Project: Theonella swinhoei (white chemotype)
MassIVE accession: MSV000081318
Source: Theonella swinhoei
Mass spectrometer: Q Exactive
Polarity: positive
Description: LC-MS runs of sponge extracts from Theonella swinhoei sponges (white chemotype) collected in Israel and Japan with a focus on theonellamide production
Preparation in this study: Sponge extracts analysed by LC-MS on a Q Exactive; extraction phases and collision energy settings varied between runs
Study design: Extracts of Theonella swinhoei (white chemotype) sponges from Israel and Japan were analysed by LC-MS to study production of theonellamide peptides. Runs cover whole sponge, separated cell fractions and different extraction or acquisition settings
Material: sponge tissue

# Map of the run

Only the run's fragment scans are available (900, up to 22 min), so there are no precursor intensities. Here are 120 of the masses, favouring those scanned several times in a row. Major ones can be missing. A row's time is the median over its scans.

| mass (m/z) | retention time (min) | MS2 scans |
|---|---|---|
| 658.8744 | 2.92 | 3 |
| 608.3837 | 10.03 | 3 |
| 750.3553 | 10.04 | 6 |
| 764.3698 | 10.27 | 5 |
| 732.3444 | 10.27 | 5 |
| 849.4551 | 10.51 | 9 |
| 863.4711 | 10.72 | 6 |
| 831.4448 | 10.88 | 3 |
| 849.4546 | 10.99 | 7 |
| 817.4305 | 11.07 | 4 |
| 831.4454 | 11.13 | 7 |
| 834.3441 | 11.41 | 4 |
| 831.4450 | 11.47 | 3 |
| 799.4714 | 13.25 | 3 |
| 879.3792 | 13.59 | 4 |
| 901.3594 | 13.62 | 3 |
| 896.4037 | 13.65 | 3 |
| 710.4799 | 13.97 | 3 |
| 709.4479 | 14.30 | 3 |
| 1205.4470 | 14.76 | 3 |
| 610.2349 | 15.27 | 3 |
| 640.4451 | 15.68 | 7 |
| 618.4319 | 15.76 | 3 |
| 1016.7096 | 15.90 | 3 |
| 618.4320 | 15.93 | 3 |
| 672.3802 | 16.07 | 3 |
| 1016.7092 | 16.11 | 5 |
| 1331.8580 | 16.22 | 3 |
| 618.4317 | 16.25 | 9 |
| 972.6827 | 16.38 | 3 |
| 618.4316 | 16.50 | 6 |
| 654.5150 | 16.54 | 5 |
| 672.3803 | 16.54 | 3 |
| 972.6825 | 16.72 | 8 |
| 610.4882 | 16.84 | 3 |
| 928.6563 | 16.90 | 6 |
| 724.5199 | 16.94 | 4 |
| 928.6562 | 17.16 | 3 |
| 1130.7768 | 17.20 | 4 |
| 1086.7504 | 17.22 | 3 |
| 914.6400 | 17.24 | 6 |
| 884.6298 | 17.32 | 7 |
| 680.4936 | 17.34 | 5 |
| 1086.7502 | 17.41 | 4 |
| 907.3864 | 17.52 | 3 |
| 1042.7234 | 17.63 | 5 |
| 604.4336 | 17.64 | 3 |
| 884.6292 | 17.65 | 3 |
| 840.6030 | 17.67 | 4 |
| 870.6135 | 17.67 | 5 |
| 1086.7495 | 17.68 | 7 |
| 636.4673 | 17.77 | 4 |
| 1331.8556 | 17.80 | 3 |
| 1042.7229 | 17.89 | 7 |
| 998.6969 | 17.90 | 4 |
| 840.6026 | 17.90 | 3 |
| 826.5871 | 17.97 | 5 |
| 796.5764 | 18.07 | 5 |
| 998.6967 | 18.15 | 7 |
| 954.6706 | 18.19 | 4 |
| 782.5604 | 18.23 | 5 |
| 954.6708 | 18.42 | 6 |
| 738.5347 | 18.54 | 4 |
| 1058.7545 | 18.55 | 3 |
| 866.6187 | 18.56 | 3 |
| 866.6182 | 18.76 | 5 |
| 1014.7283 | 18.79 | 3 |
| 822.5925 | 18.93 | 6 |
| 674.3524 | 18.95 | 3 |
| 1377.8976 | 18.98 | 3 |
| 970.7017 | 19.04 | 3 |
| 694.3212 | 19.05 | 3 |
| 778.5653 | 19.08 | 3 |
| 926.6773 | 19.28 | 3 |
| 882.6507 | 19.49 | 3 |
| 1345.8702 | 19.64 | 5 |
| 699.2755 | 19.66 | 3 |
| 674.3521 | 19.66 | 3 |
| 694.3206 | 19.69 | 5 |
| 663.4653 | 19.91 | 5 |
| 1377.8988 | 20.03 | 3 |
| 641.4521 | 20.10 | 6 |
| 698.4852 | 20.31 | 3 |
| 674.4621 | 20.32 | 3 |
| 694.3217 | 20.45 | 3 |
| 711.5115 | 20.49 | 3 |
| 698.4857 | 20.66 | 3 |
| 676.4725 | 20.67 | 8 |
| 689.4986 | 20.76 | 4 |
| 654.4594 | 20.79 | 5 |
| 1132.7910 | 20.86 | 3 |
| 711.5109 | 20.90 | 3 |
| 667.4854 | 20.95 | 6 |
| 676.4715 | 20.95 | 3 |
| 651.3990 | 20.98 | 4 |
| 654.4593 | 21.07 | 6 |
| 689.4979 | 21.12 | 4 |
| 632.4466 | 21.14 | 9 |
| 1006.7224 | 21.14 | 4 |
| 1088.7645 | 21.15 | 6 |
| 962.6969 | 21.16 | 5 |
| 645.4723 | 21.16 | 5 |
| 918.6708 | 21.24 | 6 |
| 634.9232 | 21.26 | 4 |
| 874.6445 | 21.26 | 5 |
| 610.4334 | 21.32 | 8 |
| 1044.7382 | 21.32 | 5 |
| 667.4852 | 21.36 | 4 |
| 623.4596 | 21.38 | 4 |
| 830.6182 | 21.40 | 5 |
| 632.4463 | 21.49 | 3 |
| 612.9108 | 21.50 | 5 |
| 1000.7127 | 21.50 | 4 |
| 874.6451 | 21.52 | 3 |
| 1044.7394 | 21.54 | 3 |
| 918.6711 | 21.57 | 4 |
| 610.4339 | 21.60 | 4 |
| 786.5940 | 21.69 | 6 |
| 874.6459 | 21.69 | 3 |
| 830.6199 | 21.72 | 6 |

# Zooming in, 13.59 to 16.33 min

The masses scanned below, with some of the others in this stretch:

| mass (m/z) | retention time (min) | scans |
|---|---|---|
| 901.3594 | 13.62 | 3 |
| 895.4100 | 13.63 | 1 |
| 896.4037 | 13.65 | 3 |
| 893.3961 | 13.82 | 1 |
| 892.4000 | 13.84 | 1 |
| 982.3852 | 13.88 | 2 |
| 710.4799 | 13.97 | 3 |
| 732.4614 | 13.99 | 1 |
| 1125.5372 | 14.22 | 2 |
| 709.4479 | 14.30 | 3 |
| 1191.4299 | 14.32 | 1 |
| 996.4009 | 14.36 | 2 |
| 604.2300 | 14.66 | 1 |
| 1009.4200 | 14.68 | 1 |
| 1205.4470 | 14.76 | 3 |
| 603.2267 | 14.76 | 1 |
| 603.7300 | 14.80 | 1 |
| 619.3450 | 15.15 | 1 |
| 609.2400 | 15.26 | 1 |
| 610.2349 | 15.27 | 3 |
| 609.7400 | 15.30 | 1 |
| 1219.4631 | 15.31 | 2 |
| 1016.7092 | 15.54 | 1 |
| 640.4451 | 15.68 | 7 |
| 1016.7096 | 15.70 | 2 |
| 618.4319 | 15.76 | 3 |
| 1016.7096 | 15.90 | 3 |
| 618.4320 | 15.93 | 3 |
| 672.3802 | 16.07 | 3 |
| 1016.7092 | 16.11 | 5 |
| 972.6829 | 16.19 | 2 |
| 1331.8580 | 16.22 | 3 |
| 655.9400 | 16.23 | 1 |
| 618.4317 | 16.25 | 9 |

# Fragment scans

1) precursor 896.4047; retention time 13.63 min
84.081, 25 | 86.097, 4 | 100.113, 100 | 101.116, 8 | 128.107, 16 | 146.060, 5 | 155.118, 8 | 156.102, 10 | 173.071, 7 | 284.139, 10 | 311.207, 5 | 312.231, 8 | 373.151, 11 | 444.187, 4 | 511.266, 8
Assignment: Fragments with one fitting formula: 128.107 C7H14NO+, 100.113 C6H14N+, 84.081 C5H10N+. Commonly read as 84.081 (lysine or pipecolate immonium), though other structures fit. No confident formula. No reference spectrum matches.

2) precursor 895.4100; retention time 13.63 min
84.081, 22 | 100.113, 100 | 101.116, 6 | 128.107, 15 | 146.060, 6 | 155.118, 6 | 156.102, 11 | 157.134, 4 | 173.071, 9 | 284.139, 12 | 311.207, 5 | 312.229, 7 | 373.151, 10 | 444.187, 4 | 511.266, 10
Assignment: Fragments with one fitting formula: 100.113 C6H14N+, 84.081 C5H10N+. Commonly read as 84.081 (lysine or pipecolate immonium), though other structures fit. No confident formula. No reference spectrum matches.

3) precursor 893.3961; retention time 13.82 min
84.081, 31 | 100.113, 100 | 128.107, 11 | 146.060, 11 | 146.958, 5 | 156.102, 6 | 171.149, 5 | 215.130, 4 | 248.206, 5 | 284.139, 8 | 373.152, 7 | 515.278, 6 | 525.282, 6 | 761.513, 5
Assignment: Fragments with one fitting formula: 100.113 C6H14N+, 84.081 C5H10N+. Commonly read as 84.081 (lysine or pipecolate immonium), though other structures fit. No confident formula. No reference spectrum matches.

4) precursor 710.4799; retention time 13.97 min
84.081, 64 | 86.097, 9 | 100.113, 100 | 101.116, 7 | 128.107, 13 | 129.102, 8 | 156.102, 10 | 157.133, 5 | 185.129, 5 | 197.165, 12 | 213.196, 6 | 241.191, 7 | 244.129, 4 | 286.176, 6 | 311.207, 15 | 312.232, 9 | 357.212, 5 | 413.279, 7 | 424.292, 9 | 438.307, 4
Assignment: Likely formula C35H63N7O8 ([M+H]+, ion C35H64N7O8+).
Annotated peaks: 84.081 C5H10N+; 86.097 C5H12N+; 100.113 C6H14N+; 128.107 C7H14NO+; 129.102 C6H13N2O+; 156.102 C8H14NO2+; 157.133 C8H17N2O+; 185.129 C9H17N2O2+; 197.165 C11H21N2O+; 213.196 C12H25N2O+; 241.191 C13H25N2O2+; 311.207 C14H31O7+

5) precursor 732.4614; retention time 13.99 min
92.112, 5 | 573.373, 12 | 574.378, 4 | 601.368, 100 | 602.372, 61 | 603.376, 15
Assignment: Comes out with scan 4, and the two masses fit one molecule, C35H63N7O8, as [M+H]+ there and [M+Na]+ here. So this ion is probably C35H63N7NaO8+.
Annotated peaks: 601.368 C29H50N6NaO6+ loss of C6H13NO2

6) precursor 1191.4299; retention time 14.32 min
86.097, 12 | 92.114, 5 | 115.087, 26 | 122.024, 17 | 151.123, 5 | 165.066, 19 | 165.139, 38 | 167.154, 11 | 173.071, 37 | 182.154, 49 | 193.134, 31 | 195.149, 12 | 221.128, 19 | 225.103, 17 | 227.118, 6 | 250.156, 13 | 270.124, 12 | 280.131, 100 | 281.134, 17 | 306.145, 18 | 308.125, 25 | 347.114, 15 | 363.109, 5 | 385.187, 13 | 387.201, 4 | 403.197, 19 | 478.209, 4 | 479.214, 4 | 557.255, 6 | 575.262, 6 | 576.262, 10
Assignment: Fragments with one fitting formula: 165.139 C10H17N2+, 115.087 C5H11N2O+, 86.097 C5H12N+. No confident formula. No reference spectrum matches.

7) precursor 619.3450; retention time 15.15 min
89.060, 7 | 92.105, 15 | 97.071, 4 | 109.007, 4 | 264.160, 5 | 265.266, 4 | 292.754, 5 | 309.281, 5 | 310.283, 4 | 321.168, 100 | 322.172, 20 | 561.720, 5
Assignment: Tentative composition C32H52NaO10+.
Annotated peaks: 89.060 C4H9O2+; 309.281 C20H37O2+; 321.168 C16H26NaO5+

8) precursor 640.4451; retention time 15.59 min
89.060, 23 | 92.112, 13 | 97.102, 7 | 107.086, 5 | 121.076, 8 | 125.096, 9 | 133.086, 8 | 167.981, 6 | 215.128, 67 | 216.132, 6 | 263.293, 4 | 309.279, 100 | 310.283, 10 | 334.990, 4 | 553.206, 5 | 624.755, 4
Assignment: Fragments with one fitting formula: 125.096 C8H13O+, 97.102 C7H13+, 89.060 C4H9O2+. Commonly read as 89.060 (polyethylene glycol unit), though other structures fit. No confident formula. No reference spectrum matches.

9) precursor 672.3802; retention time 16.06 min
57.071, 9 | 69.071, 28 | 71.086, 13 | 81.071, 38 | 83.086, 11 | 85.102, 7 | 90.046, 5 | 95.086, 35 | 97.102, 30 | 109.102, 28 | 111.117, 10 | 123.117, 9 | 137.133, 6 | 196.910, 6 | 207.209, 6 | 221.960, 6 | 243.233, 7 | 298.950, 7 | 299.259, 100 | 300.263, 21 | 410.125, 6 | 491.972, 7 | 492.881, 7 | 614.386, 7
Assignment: Tentative formulas, best first: C30H58NO15+, score 0.67. If right, neutral C30H54O15, [M+NH4]+. Under C30H58NO15+: fragment formulas: 299.259 C18H35O3+, 243.233 C15H31O2+, 137.133 C10H17+, 123.117 C9H15+, 111.117 C8H15+, 109.102 C8H13+, 97.102 C7H13+, 95.086 C7H11+, 85.102 C6H13+, 83.086 C6H11+, 81.071 C6H9+, 71.086 C5H11+, 69.071 C5H9+, 57.071 C4H9+. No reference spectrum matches.

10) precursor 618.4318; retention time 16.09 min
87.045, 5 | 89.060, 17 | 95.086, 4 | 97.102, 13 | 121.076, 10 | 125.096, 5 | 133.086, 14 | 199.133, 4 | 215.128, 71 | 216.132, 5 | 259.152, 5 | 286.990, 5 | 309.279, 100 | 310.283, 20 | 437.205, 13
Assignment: Fragments with one fitting formula: 125.096 C8H13O+, 97.102 C7H13+, 89.060 C4H9O2+. Commonly read as 89.060 (polyethylene glycol unit), though other structures fit. No confident formula. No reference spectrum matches.

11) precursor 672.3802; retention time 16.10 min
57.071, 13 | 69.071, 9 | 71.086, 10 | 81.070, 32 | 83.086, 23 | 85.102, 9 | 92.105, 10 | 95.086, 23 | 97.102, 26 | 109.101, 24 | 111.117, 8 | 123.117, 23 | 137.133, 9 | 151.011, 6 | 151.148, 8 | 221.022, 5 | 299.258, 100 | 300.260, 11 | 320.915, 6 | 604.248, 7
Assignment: Fragments with one fitting formula: 151.148 C11H19+, 137.133 C10H17+, 123.117 C9H15+, 111.117 C8H15+, 109.101 C8H13+, 97.102 C7H13+, 95.086 C7H11+, 85.102 C6H13+, 83.086 C6H11+, 81.070 C6H9+, 71.086 C5H11+, 69.071 C5H9+, 57.071 C4H9+. No confident formula. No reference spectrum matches.

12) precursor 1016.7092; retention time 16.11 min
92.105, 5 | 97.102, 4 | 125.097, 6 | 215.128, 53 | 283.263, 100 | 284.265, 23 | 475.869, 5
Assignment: Tentative composition C51H102NO18+.

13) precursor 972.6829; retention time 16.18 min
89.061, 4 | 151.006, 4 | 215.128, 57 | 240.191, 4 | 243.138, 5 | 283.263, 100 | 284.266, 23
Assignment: Tentative composition C49H98NO17+.

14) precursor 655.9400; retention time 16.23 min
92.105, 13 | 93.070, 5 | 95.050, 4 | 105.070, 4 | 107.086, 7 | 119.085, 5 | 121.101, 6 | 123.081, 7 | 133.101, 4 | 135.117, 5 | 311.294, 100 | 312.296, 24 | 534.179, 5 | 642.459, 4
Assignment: Fragments with one fitting formula: 121.101 C9H13+, 119.085 C9H11+, 107.086 C8H11+, 93.070 C7H9+. No confident formula. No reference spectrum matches.

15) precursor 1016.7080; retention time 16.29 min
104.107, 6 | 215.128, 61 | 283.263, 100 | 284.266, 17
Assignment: Likely formula C51H98O18 ([M+NH4]+, ion C51H102NO18+).
Annotated peaks: 215.128 C11H19O4+; 283.263 C18H35O2+
Candidates for C51H98O18 [M+NH4]+, with the chance of each: CCCCCCCCCCCCCCCC(=O)OCCOCCOCCOCCOCCOCCOCCOCCOCCOCCOCCOCCOCCOC(=O)CCCCCCCC(=O)O (in silico), p=21%; none of these, p=79%

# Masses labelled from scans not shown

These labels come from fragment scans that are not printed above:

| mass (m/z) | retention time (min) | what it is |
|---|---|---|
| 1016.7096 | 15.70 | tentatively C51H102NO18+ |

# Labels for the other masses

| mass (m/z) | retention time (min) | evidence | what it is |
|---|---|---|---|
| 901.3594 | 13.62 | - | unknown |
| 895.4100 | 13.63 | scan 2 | unknown |
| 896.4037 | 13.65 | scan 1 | unknown |
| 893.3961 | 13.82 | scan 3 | unknown |
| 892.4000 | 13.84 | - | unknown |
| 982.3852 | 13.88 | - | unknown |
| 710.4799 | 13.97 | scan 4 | probably C35H63N7O8 [M+H]+ |
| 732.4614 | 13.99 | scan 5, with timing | probably [M+Na]+ of the molecule that gives 710.4799 (C35H63N7O8) |
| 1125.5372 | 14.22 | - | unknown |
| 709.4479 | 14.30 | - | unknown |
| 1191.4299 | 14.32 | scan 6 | unknown |
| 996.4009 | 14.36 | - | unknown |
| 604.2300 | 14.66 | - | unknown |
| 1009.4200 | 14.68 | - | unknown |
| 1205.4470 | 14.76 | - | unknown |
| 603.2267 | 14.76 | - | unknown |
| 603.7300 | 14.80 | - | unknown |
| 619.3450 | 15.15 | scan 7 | tentatively C32H52NaO10+ |
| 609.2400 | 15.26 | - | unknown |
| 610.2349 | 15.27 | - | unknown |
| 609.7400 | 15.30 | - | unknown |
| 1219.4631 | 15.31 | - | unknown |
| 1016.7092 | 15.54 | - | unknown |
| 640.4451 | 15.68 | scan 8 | unknown |
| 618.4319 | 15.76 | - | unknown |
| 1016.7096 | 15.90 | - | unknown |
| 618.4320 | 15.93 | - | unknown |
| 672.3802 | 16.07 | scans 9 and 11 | unknown |
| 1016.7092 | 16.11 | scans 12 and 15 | probably C51H98O18 [M+NH4]+ |
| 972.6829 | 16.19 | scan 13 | tentatively C49H98NO17+ |
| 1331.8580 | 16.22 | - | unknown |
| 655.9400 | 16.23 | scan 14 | unknown |
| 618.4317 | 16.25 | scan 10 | unknown |

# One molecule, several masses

- At 13.97 min, 2 masses probably come from one molecule, C35H63N7O8: 710.4799 [M+H]+ and 732.4614 [M+Na]+.